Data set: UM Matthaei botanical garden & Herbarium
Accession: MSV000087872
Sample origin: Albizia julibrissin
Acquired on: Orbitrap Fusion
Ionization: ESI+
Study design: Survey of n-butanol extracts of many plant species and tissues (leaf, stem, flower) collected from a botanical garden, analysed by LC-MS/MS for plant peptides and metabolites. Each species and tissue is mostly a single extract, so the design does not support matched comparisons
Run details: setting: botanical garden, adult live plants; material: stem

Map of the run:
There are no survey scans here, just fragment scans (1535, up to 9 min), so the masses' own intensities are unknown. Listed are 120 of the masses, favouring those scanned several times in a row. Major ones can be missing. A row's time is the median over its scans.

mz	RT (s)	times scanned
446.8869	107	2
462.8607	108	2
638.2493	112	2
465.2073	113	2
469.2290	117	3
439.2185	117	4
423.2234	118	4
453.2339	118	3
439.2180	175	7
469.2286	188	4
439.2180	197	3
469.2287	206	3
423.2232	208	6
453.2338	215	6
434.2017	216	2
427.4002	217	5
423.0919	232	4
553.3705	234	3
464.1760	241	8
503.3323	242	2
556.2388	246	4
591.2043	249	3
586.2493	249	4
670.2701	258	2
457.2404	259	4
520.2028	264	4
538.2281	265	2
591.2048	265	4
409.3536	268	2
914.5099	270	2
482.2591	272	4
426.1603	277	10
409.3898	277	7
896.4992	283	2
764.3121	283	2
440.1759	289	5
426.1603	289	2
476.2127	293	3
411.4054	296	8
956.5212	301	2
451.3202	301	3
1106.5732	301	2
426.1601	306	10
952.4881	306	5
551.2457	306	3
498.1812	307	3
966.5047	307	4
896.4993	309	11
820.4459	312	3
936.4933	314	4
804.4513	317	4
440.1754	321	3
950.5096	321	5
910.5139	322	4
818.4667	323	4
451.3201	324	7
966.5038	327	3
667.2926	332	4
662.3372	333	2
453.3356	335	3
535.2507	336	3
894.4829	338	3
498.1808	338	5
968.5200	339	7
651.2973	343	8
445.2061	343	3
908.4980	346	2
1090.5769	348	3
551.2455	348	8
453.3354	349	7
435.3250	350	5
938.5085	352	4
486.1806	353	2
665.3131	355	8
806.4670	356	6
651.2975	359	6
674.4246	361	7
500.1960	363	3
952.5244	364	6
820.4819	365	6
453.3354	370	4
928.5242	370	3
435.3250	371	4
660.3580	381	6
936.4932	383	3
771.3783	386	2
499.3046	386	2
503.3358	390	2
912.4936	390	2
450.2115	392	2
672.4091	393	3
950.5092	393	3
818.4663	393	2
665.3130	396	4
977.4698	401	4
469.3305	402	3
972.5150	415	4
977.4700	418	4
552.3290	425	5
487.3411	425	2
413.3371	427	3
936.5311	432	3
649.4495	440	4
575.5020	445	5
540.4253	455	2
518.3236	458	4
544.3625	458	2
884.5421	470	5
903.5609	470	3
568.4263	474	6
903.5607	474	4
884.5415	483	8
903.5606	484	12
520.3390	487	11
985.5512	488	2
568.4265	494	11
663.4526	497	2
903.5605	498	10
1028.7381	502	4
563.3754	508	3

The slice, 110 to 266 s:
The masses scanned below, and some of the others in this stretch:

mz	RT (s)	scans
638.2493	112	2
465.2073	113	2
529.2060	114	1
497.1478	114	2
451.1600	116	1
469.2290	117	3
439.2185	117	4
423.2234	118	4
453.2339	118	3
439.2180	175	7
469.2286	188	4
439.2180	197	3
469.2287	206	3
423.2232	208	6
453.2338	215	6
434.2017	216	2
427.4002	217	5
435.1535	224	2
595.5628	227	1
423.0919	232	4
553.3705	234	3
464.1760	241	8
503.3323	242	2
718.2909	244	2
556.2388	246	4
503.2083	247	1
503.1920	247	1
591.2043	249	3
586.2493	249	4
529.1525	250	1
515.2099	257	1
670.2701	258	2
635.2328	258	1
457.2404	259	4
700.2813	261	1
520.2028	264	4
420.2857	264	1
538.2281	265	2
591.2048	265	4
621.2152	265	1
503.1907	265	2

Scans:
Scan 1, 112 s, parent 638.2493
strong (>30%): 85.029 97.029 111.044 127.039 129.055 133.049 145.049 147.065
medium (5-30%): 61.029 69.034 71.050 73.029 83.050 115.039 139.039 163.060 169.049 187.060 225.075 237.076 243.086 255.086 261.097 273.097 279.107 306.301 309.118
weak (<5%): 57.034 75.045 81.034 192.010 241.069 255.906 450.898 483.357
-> [M+NH4]+ of C23H40O19; a weak lead is CC1OC(OCC2OC(O)C(OC3OC(CO)C(O)C(O)C3O)C(O)C2OC2OCC(O)C(O)C2O)C(O)C(O)C1O or something close to it. (p = 0.50).
Annotated peaks:
m/z 57.034 C3H5O+
m/z 61.029 C2H5O2+
m/z 69.034 C4H5O+
m/z 71.050 C4H7O+
m/z 73.029 C3H5O2+
m/z 75.045 C3H7O2+
m/z 83.050 C5H7O+
m/z 85.029 C4H5O2+
m/z 97.029 C5H5O2+
m/z 111.044 C6H7O2+
m/z 115.039 C5H7O3+
m/z 127.039 C6H7O3+
m/z 129.055 C6H9O3+
m/z 133.049 C5H9O4+
m/z 139.039 C7H7O3+
m/z 145.049 C6H9O4+
m/z 147.065 C6H11O4+
m/z 163.060 C6H11O5+
m/z 169.049 C8H9O4+
m/z 187.060 C8H11O5+
m/z 225.075 C11H13O5+
m/z 237.076 C12H13O5+
m/z 243.086 C11H15O6+
m/z 255.086 C12H15O6+
m/z 261.097 C11H17O7+
m/z 273.097 C12H17O7+
m/z 279.107 C11H19O8+
m/z 309.118 C12H21O9+

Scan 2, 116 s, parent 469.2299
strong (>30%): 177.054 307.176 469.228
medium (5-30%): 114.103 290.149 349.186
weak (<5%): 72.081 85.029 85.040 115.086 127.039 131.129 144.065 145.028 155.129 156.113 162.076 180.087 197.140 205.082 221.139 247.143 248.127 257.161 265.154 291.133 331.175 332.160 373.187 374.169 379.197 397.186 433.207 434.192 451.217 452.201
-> Likely formula C21H32N4O8 ([M+H]+, ion C21H33N4O8+). (p = 0.74).
Annotated peaks:
m/z 114.103 C5H12N3+
m/z 115.086 C5H11N2O+
m/z 144.065 C6H10NO3+
m/z 156.113 C7H14N3O+
m/z 162.076 C6H12NO4+
m/z 177.054 C10H9O3+
m/z 180.087 C6H14NO5+
m/z 247.143 C14H19N2O2+
m/z 248.127 C14H18NO3+
m/z 265.154 C14H21N2O3+
m/z 290.149 C15H20N3O3+
m/z 291.133 C15H19N2O4+
m/z 307.176 C15H23N4O3+
m/z 332.160 C17H22N3O4+
m/z 374.169 C19H24N3O5+
m/z 379.197 C18H27N4O5+ (C3H6O3 lost)
m/z 433.207 C21H29N4O6+ (2 H2O lost)
m/z 451.217 C21H31N4O7+ (H2O lost)
m/z 469.228 precursor

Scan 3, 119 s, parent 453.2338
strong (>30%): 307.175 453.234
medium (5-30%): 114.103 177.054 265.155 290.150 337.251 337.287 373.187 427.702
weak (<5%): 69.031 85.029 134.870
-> Likely formula C21H32N4O7 ([M+H]+, ion C21H33N4O7+). (p = 0.87).
Annotated peaks:
m/z 85.029 C4H5O2+
m/z 114.103 C5H12N3+
m/z 177.054 C10H9O3+
m/z 265.155 C14H21N2O3+
m/z 290.150 C15H20N3O3+
m/z 373.187 C19H25N4O4+
m/z 453.234 precursor
Candidates for C21H32N4O7 [M+H]+, with the chance of each:
COc1cc(C=CC(=O)NCCCCNC(=N)N)ccc1OC1OC(C)C(O)C(O)C1O (in silico) (0.15)
something else (0.85)

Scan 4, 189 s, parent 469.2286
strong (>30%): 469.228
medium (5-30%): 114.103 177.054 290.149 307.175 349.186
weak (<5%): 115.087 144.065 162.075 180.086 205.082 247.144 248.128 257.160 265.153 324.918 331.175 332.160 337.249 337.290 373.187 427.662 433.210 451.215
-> Likely formula C21H32N4O8 ([M+H]+, ion C21H33N4O8+). (p = 0.74).
Annotated peaks:
m/z 114.103 C5H12N3+
m/z 115.087 C5H11N2O+
m/z 144.065 C6H10NO3+
m/z 162.075 C6H12NO4+
m/z 177.054 C10H9O3+
m/z 180.086 C6H14NO5+
m/z 205.082 C7H13N2O5+
m/z 247.144 C14H19N2O2+
m/z 248.128 C14H18NO3+
m/z 257.160 C11H21N4O3+
m/z 265.153 C14H21N2O3+
m/z 290.149 C15H20N3O3+
m/z 332.160 C17H22N3O4+
m/z 337.249 C19H33N2O3+
m/z 373.187 C19H25N4O4+
m/z 433.210 C21H29N4O6+ (2 H2O lost)
m/z 469.228 precursor

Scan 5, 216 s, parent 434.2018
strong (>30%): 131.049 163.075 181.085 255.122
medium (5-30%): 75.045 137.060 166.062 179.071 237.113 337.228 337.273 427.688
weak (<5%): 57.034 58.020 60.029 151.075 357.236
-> [M+NH4]+ of C19H28O10; a weak lead is COc1cc(C=CCO)ccc1OC(CO)COC1OC(CO)C(O)C(O)C1O or something close to it. (p = 0.52).
Annotated peaks:
m/z 57.034 C3H5O+
m/z 75.045 C3H7O2+
m/z 131.049 C9H7O+
m/z 137.060 C8H9O2+
m/z 151.075 C9H11O2+
m/z 163.075 C10H11O2+
m/z 181.085 C10H13O3+
m/z 237.113 C13H17O4+
m/z 255.122 C13H19O5+
Candidates for C19H28O10 [M+NH4]+, with the chance of each:
COc1cc(C=CCO)ccc1OC(CO)COC1OC(CO)C(O)C(O)C1O (0.28)
COc1cc(C=CCOC(CO)COC2OC(CO)C(O)C(O)C2O)ccc1O (0.13)
something else (0.59)

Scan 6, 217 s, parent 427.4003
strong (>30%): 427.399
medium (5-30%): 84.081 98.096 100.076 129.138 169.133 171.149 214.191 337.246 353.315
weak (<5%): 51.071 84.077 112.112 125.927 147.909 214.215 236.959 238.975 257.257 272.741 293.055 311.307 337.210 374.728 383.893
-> Low-mass fragments fit 129.138 C7H17N2+, 112.112 C7H14N+, 100.076 C5H10NO+, 98.096 C6H12N+, 84.081 C5H10N+. Commonly read as 84.081 (lysine or pipecolate immonium), though other structures fit. Tentative formulas, best first: C24H51N4O2+, score 0.17.

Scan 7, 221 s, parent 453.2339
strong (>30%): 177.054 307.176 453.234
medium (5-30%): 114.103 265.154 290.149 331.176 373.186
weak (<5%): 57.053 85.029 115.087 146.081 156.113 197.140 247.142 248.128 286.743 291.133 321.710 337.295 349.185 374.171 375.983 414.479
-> Likely formula C21H32N4O7 ([M+H]+, ion C21H33N4O7+). (p = 0.90).
Annotated peaks:
m/z 85.029 C4H5O2+
m/z 114.103 C5H12N3+
m/z 115.087 C5H11N2O+
m/z 146.081 C6H12NO3+
m/z 156.113 C7H14N3O+
m/z 177.054 C10H9O3+
m/z 197.140 C9H17N4O+
m/z 248.128 C14H18NO3+
m/z 265.154 C14H21N2O3+
m/z 290.149 C15H20N3O3+
m/z 291.133 C15H19N2O4+
m/z 307.176 C15H23N4O3+
m/z 373.186 C19H25N4O4+
m/z 374.171 C19H24N3O5+
m/z 453.234 precursor
Candidates for C21H32N4O7 [M+H]+, with the chance of each:
COc1cc(C=CC(=O)NCCCCNC(=N)N)ccc1OC1OC(C)C(O)C(O)C1O (in silico) (0.15)
something else (0.85)

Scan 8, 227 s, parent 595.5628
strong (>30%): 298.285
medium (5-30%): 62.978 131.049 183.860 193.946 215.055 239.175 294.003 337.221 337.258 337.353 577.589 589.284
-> Possibly a dimer of the ion at 298.285. Tentative formulas, best first: C38H75O4+, score 0.10.

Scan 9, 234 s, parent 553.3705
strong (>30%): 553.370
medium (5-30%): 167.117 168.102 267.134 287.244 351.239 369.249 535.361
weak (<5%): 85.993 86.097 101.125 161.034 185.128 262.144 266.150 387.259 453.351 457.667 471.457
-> Likely formula C27H48N6O6 ([M+H]+, ion C27H49N6O6+). (p = 0.88).
Annotated peaks:
m/z 86.097 C5H12N+
m/z 161.034 C8H5N2O2+
m/z 167.117 C9H15N2O+
m/z 168.102 C9H14NO2+
m/z 185.128 C9H17N2O2+
m/z 262.144 C15H20NO3+
m/z 266.150 C13H20N3O3+
m/z 287.244 C14H31N4O2+
m/z 351.239 C18H31N4O3+
m/z 369.249 C18H33N4O4+
m/z 387.259 C18H35N4O5+
m/z 535.361 C27H47N6O5+ (H2O lost)
m/z 553.370 precursor
Candidates, with the chance of each:
O=C1CCC(=O)NCCCCCNC(=O)CCC(=O)NCCCCCNC(=O)CCC(=O)NCCCCCN1 as [M+H]+ (in silico) (0.16)
NCCCCCNC(=O)CCC(=O)NCCCCCNC(=O)CCC(=O)NCCCCCNC(=O)CCC(=O)O as [M+H-H2O]+ (0.05)
something else (0.79)

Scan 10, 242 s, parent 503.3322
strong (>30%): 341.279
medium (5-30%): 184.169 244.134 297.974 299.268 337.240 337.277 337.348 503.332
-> Ion formula probably C25H47N2O8+. (p = 0.83).
Annotated peaks:
m/z 184.169 C11H22NO+
m/z 299.268 C17H35N2O2+
m/z 337.277 C24H35N+•
m/z 337.348 C23H45O+
m/z 341.279 C19H37N2O3+
m/z 503.332 precursor

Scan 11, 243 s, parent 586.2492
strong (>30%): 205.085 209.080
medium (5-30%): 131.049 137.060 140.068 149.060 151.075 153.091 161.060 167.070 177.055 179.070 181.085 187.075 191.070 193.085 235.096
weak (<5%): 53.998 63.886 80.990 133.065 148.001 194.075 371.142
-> [M+NH4]+ of C27H36O13; a weak lead is COc1cc(C=CCO)ccc1OC(CO)C(OC1OC(CO)C(O)C(O)C1O)c1cc(OC)c(O)c(OC)c1 or something close to it. (p = 0.52).
Annotated peaks:
m/z 131.049 C9H7O+
m/z 133.065 C9H9O+
m/z 137.060 C8H9O2+
m/z 149.060 C9H9O2+
m/z 151.075 C9H11O2+
m/z 153.091 C9H13O2+
m/z 161.060 C10H9O2+
m/z 167.070 C9H11O3+
m/z 177.055 C10H9O3+
m/z 179.070 C10H11O3+
m/z 181.085 C10H13O3+
m/z 187.075 C12H11O2+
m/z 191.070 C11H11O3+
m/z 193.085 C11H13O3+
m/z 205.085 C12H13O3+
m/z 209.080 C11H13O4+
m/z 235.096 C13H15O4+
Candidates for C27H36O13 [M+NH4]+, with the chance of each:
COc1cc(C=CCO)ccc1OC(CO)C(OC1OC(CO)C(O)C(O)C1O)c1cc(OC)c(O)c(OC)c1 (0.15)
COc1cc(C=CCO)ccc1OC(CO)C(O)c1cc(OC)c(OC2OC(CO)C(O)C(O)C2O)c(OC)c1 (0.07)
Guaiacylglycerol beta-sinapyl ether 7-O-glucoside, COc1cc(C(OC2OC(CO)C(O)C(O)C2O)C(CO)Oc2c(OC)cc(C=CCO)cc2OC)ccc1O (0.04)
Citrusin B, COc1cc(C(O)C(CO)Oc2c(OC)cc(C=CCO)cc2OC)ccc1OC1OC(CO)C(O)C(O)C1O (0.03)
something else (0.71)

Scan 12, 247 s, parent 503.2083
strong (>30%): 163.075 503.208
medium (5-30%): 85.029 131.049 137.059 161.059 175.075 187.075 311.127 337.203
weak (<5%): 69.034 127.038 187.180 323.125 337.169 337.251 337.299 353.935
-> Ion formula probably C22H32N4NaO8+. This ion alone may not settle the call. (p = 0.55).
Annotated peaks:
m/z 69.034 C4H5O+
m/z 85.029 C4H5O2+
m/z 127.038 C6H7O3+
m/z 131.049 C9H7O+
m/z 137.059 C8H9O2+
m/z 161.059 C10H9O2+
m/z 163.075 C10H11O2+
m/z 175.075 C11H11O2+
m/z 187.075 C12H11O2+
m/z 187.180 C10H23N2O+
m/z 337.169 C10H26N4NaO7+
m/z 337.203 C20H25N4O+
m/z 503.208 precursor

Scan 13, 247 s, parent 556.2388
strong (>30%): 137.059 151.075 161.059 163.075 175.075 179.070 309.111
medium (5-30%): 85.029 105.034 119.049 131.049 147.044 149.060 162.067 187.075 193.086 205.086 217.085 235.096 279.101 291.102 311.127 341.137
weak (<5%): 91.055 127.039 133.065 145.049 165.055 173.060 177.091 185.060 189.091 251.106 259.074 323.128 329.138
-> [M+NH4]+ of C26H34O12; a weak lead is COc1cc(C(OC2OC(CO)C(O)C(O)C2O)C(CO)Oc2ccc(C=CCO)cc2OC)ccc1O or something close to it. (p = 0.53).
Annotated peaks:
m/z 85.029 C4H5O2+
m/z 91.055 C7H7+
m/z 105.034 C7H5O+
m/z 119.049 C8H7O+
m/z 131.049 C9H7O+
m/z 137.059 C8H9O2+
m/z 147.044 C9H7O2+
m/z 149.060 C9H9O2+
m/z 151.075 C9H11O2+
m/z 161.059 C10H9O2+
m/z 163.075 C10H11O2+
m/z 165.055 C9H9O3+
m/z 175.075 C11H11O2+
m/z 179.070 C10H11O3+
m/z 187.075 C12H11O2+
m/z 193.086 C11H13O3+
m/z 205.086 C12H13O3+
m/z 217.085 C13H13O3+
m/z 235.096 C13H15O4+
m/z 279.101 C18H15O3+
m/z 291.102 C19H15O3+
m/z 329.138 C19H21O5+

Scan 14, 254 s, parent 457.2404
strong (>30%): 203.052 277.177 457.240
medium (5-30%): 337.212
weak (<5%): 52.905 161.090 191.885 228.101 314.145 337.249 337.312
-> Ion formula probably C21H38NaO9+. (p = 0.78).
Annotated peaks:
m/z 203.052 C6H12NaO6+
m/z 277.177 C15H26NaO3+
m/z 457.240 precursor

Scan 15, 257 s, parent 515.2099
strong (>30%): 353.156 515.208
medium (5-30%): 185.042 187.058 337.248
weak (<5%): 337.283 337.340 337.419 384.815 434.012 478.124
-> Ion formula probably C22H36NaO12+. (p = 0.86).
Annotated peaks:
m/z 185.042 C6H10NaO5+
m/z 187.058 C6H12NaO5+
m/z 353.156 C16H26NaO7+
m/z 515.208 precursor
Candidates for C22H36O12 [M+Na]+, with the chance of each:
CCCCCCCCCC(=O)OCC(O)C1OC(=O)C(OC2OC(CO)C(O)C(O)C2O)=C1O (0.18)
something else (0.82)

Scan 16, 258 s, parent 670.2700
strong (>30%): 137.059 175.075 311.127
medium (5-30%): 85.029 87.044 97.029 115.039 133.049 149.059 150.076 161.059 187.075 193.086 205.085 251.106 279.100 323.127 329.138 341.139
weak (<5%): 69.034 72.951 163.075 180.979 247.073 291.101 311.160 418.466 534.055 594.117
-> [M+NH4]+ of C31H40O15; a weak lead is COc1cc(C2Oc3c(OC)cc(C=CCOC4OC(CO)C(O)C(O)C4OC4OCC(O)(CO)C4O)cc3C2CO)ccc1O or something close to it. (p = 0.52).
Annotated peaks:
m/z 85.029 C4H5O2+
m/z 87.044 C4H7O2+
m/z 97.029 C5H5O2+
m/z 115.039 C5H7O3+
m/z 133.049 C5H9O4+
m/z 137.059 C8H9O2+
m/z 149.059 C9H9O2+
m/z 150.076 C5H12NO4+
m/z 161.059 C10H9O2+
m/z 163.075 C10H11O2+
m/z 175.075 C11H11O2+
m/z 187.075 C12H11O2+
m/z 193.086 C11H13O3+
m/z 205.085 C12H13O3+
m/z 251.106 C17H15O2+
m/z 279.100 C18H15O3+
m/z 311.127 C19H19O4+
m/z 323.127 C20H19O4+
m/z 329.138 C19H21O5+
m/z 341.139 C20H21O5+

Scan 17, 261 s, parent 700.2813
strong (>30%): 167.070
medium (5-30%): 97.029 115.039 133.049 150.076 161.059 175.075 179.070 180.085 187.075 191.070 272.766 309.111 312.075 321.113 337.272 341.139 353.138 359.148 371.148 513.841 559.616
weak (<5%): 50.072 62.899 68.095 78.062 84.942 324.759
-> Likely formula C32H42O16 ([M+NH4]+, ion C32H46NO16+). (p = 0.84).
Annotated peaks:
m/z 97.029 C5H5O2+
m/z 115.039 C5H7O3+
m/z 133.049 C5H9O4+
m/z 150.076 C5H12NO4+
m/z 161.059 C10H9O2+
m/z 167.070 C9H11O3+
m/z 175.075 C11H11O2+
m/z 179.070 C10H11O3+
m/z 187.075 C12H11O2+
m/z 191.070 C11H11O3+
m/z 309.111 C19H17O4+
m/z 321.113 C20H17O4+
m/z 337.272 C21H37O3+
m/z 341.139 C20H21O5+
m/z 353.138 C21H21O5+
m/z 359.148 C20H23O6+
m/z 371.148 C21H23O6+

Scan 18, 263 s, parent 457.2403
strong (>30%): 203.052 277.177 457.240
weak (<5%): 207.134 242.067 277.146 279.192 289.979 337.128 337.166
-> Likely formula C21H38O9 ([M+Na]+, ion C21H38NaO9+). (p = 0.99). Class: Prenol lipids.
Annotated peaks:
m/z 203.052 C6H12NaO6+
m/z 207.134 C11H20NaO2+
m/z 277.177 C15H26NaO3+
m/z 279.192 C15H28NaO3+
m/z 337.166 C18H25O6+
m/z 457.240 precursor

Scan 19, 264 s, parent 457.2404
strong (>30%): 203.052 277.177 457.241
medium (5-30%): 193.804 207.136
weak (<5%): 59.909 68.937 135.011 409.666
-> Likely formula C21H38O9 ([M+Na]+, ion C21H38NaO9+). (p = 0.98). Class: Prenol lipids.
Annotated peaks:
m/z 203.052 C6H12NaO6+
m/z 207.136 C11H20NaO2+
m/z 277.177 C15H26NaO3+
m/z 457.241 precursor

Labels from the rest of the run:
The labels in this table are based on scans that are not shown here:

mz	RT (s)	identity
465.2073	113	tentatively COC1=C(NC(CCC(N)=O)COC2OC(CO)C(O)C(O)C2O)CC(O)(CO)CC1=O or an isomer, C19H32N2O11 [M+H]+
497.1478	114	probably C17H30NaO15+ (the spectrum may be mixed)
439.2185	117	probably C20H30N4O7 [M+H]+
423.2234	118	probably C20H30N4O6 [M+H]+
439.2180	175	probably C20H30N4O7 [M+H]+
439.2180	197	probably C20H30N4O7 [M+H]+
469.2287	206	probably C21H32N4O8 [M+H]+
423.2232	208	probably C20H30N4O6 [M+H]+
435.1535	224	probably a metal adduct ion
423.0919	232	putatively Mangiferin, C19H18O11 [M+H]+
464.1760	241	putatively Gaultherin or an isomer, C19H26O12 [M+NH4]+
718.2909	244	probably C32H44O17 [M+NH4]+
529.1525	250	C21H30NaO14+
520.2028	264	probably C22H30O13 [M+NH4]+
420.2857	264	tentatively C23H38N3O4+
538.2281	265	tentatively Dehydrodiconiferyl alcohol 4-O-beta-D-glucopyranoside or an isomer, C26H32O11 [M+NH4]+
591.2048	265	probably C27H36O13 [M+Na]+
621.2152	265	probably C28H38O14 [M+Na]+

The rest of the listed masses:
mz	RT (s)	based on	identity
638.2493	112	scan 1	tentatively CC1OC(OCC2OC(O)C(OC3OC(CO)C(O)C(O)C3O)C(O)C2OC2OCC(O)C(O)C2O)C(O)C(O)C1O or an isomer, C23H40O19 [M+NH4]+
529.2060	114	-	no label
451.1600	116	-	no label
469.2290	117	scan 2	probably C21H32N4O8 [M+H]+
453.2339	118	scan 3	probably C21H32N4O7 [M+H]+
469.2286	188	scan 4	probably C21H32N4O8 [M+H]+
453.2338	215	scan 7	probably C21H32N4O7 [M+H]+
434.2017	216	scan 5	tentatively COc1cc(C=CCO)ccc1OC(CO)COC1OC(CO)C(O)C(O)C1O or an isomer, C19H28O10 [M+NH4]+
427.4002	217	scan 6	no label
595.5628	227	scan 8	no label
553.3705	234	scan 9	probably C27H48N6O6 [M+H]+
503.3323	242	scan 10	tentatively C25H47N2O8+
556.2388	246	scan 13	tentatively COc1cc(C(OC2OC(CO)C(O)C(O)C2O)C(CO)Oc2ccc(C=CCO)cc2OC)ccc1O or an isomer, C26H34O12 [M+NH4]+
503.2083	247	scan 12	tentatively C22H32N4NaO8+
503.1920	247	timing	probably [M+H-2H2O]+ of the molecule that gives 556.2388 (C26H34O12)
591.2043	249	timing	probably [M+Na]+ of the molecule that gives 586.2493 (C27H36O13)
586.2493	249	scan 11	tentatively COc1cc(C=CCO)ccc1OC(CO)C(OC1OC(CO)C(O)C(O)C1O)c1cc(OC)c(O)c(OC)c1 or an isomer, C27H36O13 [M+NH4]+
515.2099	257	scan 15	tentatively C22H36NaO12+
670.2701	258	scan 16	tentatively COc1cc(C2Oc3c(OC)cc(C=CCOC4OC(CO)C(O)C(O)C4OC4OCC(O)(CO)C4O)cc3C2CO)ccc1O or an isomer, C31H40O15 [M+NH4]+
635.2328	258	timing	probably [M+H-H2O]+ of the molecule that gives 670.2701 (C31H40O15)
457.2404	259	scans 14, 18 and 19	probably C21H38O9 [M+Na]+
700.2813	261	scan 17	probably C32H42O16 [M+NH4]+
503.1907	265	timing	probably [M+H-H2O]+ of the molecule that gives 538.2281 (C26H32O11)

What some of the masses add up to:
- At 246 s, 2 masses probably come from one molecule, tentatively COc1cc(C(OC2OC(CO)C(O)C(O)C2O)C(CO)Oc2ccc(C=CCO)cc2OC)ccc1O or an isomer (C26H34O12): 556.2388 [M+NH4]+ and 503.1920 [M+H-2H2O]+.
- At 249 s, 2 masses probably come from one molecule, tentatively COc1cc(C=CCO)ccc1OC(CO)C(OC1OC(CO)C(O)C(O)C1O)c1cc(OC)c(O)c(OC)c1 or an isomer (C27H36O13): 586.2493 [M+NH4]+ and 591.2043 [M+Na]+.
- At 258 s, 2 masses probably come from one molecule, tentatively COc1cc(C2Oc3c(OC)cc(C=CCOC4OC(CO)C(O)C(O)C4OC4OCC(O)(CO)C4O)cc3C2CO)ccc1O or an isomer (C31H40O15): 670.2701 [M+NH4]+ and 635.2328 [M+H-H2O]+.
- At 265 s, 2 masses probably come from one molecule, tentatively Dehydrodiconiferyl alcohol 4-O-beta-D-glucopyranoside or an isomer (C26H32O11): 538.2281 [M+NH4]+ and 503.1907 [M+H-H2O]+.